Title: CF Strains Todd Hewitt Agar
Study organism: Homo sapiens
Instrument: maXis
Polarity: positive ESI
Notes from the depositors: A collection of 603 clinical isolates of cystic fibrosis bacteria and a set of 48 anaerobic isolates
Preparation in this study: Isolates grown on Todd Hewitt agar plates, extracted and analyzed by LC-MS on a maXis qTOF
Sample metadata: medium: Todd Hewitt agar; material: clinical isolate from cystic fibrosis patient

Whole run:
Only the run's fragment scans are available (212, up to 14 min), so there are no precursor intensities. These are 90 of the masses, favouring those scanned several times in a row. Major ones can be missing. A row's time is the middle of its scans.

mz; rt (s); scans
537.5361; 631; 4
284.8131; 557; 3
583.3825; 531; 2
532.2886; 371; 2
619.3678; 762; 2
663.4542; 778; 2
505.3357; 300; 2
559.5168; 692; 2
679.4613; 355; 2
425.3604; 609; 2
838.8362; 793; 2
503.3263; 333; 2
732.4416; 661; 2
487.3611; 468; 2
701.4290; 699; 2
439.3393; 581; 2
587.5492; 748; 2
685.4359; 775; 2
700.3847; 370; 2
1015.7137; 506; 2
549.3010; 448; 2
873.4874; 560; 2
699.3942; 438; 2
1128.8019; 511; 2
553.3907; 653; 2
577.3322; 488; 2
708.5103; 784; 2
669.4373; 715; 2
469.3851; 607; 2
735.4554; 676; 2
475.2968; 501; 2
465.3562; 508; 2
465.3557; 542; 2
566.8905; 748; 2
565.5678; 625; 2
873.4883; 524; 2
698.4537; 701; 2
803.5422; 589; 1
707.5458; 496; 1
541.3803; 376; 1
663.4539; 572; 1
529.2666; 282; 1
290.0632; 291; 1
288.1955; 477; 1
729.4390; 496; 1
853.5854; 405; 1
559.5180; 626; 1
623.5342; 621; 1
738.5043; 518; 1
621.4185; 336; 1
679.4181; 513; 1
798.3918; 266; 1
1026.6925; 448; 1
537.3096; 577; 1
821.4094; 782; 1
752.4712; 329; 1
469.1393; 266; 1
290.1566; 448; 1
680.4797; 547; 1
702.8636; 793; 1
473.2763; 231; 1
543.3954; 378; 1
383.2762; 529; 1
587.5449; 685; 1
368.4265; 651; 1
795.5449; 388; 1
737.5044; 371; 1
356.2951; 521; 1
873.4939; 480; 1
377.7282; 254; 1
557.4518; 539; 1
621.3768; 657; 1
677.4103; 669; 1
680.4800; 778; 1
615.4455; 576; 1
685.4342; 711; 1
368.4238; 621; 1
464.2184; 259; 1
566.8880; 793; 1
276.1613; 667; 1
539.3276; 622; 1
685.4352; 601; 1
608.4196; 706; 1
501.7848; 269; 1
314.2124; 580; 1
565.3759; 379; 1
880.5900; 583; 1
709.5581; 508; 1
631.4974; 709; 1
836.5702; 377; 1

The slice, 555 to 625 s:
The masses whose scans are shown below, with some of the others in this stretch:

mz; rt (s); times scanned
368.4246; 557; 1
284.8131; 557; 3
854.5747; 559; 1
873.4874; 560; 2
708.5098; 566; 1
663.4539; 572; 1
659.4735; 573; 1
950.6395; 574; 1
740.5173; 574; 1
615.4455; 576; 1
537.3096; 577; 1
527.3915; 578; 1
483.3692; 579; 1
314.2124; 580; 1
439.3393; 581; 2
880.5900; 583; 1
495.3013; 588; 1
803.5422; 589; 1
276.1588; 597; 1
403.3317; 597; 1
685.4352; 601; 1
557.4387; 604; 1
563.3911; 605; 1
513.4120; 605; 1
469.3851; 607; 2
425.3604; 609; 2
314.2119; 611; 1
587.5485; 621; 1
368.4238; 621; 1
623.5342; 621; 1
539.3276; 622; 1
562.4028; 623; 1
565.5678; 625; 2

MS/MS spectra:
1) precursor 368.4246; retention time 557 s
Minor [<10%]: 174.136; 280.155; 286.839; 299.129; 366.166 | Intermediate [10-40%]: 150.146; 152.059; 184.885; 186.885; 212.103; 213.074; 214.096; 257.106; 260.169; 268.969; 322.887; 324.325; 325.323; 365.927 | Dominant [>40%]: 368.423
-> Best ion formula, uncertain: C25H54N+. This scan alone may not settle the call. Much of the strong signal is not assigned to this ion.

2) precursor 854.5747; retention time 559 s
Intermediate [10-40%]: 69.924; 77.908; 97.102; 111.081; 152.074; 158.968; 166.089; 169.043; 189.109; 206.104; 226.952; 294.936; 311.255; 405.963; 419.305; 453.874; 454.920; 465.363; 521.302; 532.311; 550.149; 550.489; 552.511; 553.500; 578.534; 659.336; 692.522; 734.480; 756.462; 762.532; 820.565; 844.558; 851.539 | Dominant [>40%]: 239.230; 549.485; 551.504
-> Tentatively the lipid PI 34:1 (C43H81O13P, [M+NH4]+). Confidence 0.65.
Peak formulas, by exact mass:
97.102 C7H13+
111.081 C7H11O+
158.968 CH4O7P+
311.255 C19H35O3+
532.311 C26H46NO10+
549.485 C35H65O4+
551.504 C35H67O4+
692.522 C37H75NO8P+ (C6H10O5 lost)
734.480 C34H73NO13P+ (C9H12 lost)
756.462 C36H71NO13P+ (C7H14 lost)

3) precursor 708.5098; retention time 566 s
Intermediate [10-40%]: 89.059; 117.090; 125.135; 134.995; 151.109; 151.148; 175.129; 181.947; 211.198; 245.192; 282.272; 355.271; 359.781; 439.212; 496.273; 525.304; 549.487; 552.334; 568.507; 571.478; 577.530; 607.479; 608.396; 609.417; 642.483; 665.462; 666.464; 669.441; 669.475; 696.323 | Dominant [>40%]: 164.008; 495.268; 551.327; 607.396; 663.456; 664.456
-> Neutral losses: C3H6 to 666.464. Small ions: 151.148 C11H19+, 89.059 C4H9O2+. No formula scored well. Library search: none.

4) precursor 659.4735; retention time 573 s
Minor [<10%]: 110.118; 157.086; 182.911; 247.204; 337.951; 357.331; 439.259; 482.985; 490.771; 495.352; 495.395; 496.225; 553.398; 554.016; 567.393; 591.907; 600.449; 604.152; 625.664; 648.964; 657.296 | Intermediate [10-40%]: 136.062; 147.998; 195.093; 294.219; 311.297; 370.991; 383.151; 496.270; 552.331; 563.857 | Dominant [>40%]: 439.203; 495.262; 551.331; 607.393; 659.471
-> Best ion formula, uncertain: C34H68NaO10+. This ion alone may not settle the call. Much of the strong signal is not assigned to this ion.

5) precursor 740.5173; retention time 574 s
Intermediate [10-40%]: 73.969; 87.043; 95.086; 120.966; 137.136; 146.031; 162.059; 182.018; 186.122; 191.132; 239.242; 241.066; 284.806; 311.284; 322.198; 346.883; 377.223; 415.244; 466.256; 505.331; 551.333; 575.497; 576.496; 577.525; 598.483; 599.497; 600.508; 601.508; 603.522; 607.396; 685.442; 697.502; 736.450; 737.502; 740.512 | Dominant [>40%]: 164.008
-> Tentatively the lipid PE 34:1 (C39H76NO8P, [M+Na]+). This scan alone may not settle the call. Confidence 0.70.
Peak formulas, by exact mass:
87.043 C4H7O2+
95.086 C7H11+
164.008 C2H8NNaO4P+
182.018 C2H10NNaO5P+
415.244 C18H40O8P+
505.331 C26H50O7P+
577.525 C34H74O4P+ (C5H2NNaO4 lost)
599.497 C37H68NaO4+ (C2H8NO4P lost)
740.512 precursor

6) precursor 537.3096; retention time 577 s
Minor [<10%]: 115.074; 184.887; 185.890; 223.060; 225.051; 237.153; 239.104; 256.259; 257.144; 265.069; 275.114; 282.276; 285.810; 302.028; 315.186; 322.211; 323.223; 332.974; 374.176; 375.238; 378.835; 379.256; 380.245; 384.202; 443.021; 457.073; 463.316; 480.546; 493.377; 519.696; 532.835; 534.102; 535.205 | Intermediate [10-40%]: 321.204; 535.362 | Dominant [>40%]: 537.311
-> Best ion formula, uncertain: C31H47NaO4P+. This ion alone may not settle the call.

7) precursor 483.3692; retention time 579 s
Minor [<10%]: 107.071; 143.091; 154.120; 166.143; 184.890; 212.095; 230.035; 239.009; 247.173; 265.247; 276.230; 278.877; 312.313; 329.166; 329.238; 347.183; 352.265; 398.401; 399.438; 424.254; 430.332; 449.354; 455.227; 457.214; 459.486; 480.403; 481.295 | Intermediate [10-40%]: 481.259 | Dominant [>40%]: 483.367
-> Best ion formula, uncertain: C26H52NaO6+. This ion alone may not settle the call.

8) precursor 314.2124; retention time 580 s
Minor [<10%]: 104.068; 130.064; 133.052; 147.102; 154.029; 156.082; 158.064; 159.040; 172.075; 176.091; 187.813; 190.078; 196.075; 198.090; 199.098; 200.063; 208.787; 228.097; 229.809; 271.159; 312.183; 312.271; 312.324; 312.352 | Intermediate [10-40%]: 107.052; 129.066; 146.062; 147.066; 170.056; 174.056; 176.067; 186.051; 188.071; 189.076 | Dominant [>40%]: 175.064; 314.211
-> Best ion formula, uncertain: C20H28NO2+.

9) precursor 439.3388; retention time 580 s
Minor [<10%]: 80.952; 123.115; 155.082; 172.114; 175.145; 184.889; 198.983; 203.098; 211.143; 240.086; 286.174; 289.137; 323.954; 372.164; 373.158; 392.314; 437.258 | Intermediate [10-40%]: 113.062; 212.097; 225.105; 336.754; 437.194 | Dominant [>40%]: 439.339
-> Best ion formula, uncertain: C24H48NaO5+. This ion alone may not settle the call.

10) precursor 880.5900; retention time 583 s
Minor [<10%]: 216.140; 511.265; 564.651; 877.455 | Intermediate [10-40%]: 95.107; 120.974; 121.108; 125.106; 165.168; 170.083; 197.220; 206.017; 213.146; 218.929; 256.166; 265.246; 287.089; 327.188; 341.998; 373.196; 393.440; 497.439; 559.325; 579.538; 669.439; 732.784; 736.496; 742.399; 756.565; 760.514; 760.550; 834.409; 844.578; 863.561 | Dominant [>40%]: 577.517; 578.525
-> Best ion formula, uncertain: C45H87NO13P+. Confidence 0.63.
Peak formulas, by exact mass:
213.146 C12H21O3+
256.166 C10H27NO4P+
511.265 C23H44O10P+
577.517 C37H69O4+
578.525 C33H73NO4P+
579.538 C37H71O4+
736.496 C34H75NO13P+ (C11H12 lost)
863.561 C45H84O13P+ (NH3 lost)

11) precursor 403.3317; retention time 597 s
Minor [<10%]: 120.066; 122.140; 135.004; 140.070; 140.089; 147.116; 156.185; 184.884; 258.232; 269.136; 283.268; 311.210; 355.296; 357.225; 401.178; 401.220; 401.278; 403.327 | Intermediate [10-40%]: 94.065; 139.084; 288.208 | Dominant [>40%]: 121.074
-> Small ions: 147.116 C11H15+, 94.065 C6H8N+. Formula candidates: C25H43N2O2+ 0.20. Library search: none.

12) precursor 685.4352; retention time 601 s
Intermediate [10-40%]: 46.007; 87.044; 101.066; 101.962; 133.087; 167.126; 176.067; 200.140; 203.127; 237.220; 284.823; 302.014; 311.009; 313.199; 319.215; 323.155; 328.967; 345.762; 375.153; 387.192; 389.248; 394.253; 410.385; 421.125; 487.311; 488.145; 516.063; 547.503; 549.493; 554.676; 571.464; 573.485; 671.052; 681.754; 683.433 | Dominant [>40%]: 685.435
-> Best ion formula, uncertain: C42H63NaO4P+. This ion alone may not settle the call.

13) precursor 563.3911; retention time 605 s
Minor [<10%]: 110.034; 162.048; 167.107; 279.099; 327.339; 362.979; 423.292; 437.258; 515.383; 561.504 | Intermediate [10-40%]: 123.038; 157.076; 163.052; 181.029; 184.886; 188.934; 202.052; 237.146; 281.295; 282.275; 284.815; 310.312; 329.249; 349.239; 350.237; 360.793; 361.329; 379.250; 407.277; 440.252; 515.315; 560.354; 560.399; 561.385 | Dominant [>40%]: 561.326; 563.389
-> Small ions: 167.107 C10H15O2+. No formula scored well. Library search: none.

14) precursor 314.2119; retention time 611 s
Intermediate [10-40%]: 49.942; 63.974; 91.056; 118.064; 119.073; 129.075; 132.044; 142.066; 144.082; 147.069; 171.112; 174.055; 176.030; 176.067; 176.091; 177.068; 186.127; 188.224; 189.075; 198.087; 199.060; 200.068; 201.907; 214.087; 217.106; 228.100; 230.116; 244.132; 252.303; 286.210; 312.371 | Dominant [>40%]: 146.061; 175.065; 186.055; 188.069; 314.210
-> Ion formula C20H28NO2+; adduct and structure open.

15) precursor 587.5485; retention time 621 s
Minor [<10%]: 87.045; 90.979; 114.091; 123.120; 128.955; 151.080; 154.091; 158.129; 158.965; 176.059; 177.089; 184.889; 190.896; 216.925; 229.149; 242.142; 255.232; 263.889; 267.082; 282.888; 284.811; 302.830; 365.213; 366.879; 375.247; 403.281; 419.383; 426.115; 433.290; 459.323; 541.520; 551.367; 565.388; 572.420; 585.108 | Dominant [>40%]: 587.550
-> Best ion formula, uncertain: C36H72N2NaO2+. This ion alone may not settle the call.

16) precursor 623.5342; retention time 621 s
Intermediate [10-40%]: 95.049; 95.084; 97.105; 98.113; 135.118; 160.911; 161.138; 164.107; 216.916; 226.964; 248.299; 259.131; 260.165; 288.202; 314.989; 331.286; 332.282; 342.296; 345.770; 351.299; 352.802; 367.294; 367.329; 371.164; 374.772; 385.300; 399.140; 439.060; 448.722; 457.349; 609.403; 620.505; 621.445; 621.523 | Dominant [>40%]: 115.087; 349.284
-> Small ions: 161.138 C6H17N4O+, 115.087 C5H11N2O+. Formula candidates: C37H71N2O5+ 0.09. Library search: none.

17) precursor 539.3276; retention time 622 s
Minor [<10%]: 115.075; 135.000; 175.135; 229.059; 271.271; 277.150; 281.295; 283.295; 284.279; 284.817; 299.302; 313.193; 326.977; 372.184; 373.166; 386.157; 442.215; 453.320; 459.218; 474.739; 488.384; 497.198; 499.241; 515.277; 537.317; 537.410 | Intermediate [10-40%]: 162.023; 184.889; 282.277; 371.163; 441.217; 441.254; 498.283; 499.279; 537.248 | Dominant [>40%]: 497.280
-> C31H49NaO4P+; most likely C31H49O4P as [M+Na]+. No structure assigned. Confidence 0.86. Class: Organic phosphoric acids and derivatives. This ion alone may not settle the call.
Peak formulas, by exact mass:
229.059 C8H15NaO4P+
441.217 C24H35NaO4P+ (C7H14 lost)
497.280 C28H43NaO4P+ (C3H6 lost)

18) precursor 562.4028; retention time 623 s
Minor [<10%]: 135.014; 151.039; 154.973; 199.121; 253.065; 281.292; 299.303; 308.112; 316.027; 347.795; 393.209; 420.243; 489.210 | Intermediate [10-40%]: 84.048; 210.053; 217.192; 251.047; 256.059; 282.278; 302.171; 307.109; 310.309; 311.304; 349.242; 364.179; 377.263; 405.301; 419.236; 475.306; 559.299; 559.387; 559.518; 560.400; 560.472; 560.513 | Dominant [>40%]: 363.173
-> Formula candidates: C28H56N3O8+ 0.16. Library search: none.

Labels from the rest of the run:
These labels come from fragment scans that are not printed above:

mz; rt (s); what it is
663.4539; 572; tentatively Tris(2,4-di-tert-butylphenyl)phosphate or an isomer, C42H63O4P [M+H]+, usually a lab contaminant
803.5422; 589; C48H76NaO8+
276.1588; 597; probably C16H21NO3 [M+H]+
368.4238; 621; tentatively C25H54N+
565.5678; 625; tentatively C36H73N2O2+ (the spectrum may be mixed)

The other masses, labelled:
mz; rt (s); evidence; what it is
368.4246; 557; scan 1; tentatively C25H54N+ (the spectrum may be mixed)
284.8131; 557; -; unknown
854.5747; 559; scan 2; tentatively PI 34:1, C43H81O13P [M+NH4]+
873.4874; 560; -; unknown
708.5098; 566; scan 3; unknown
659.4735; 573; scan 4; tentatively C34H68NaO10+ (the spectrum may be mixed)
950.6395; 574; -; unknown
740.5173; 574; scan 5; tentatively PE 34:1, C39H76NO8P [M+Na]+
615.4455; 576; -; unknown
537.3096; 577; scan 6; tentatively C31H47NaO4P+
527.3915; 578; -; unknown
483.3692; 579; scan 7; tentatively C26H52NaO6+
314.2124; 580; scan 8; tentatively C20H28NO2+
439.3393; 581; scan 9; tentatively C24H48NaO5+
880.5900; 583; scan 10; tentatively C45H87NO13P+
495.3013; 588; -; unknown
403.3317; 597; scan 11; unknown
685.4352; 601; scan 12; tentatively C42H63NaO4P+
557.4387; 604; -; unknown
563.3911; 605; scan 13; unknown
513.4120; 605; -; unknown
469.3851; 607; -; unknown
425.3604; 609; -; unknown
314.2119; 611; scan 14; probably C20H28NO2+
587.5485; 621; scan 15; tentatively C36H72N2NaO2+
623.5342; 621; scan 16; unknown
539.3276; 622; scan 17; probably C31H49O4P [M+Na]+
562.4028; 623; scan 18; unknown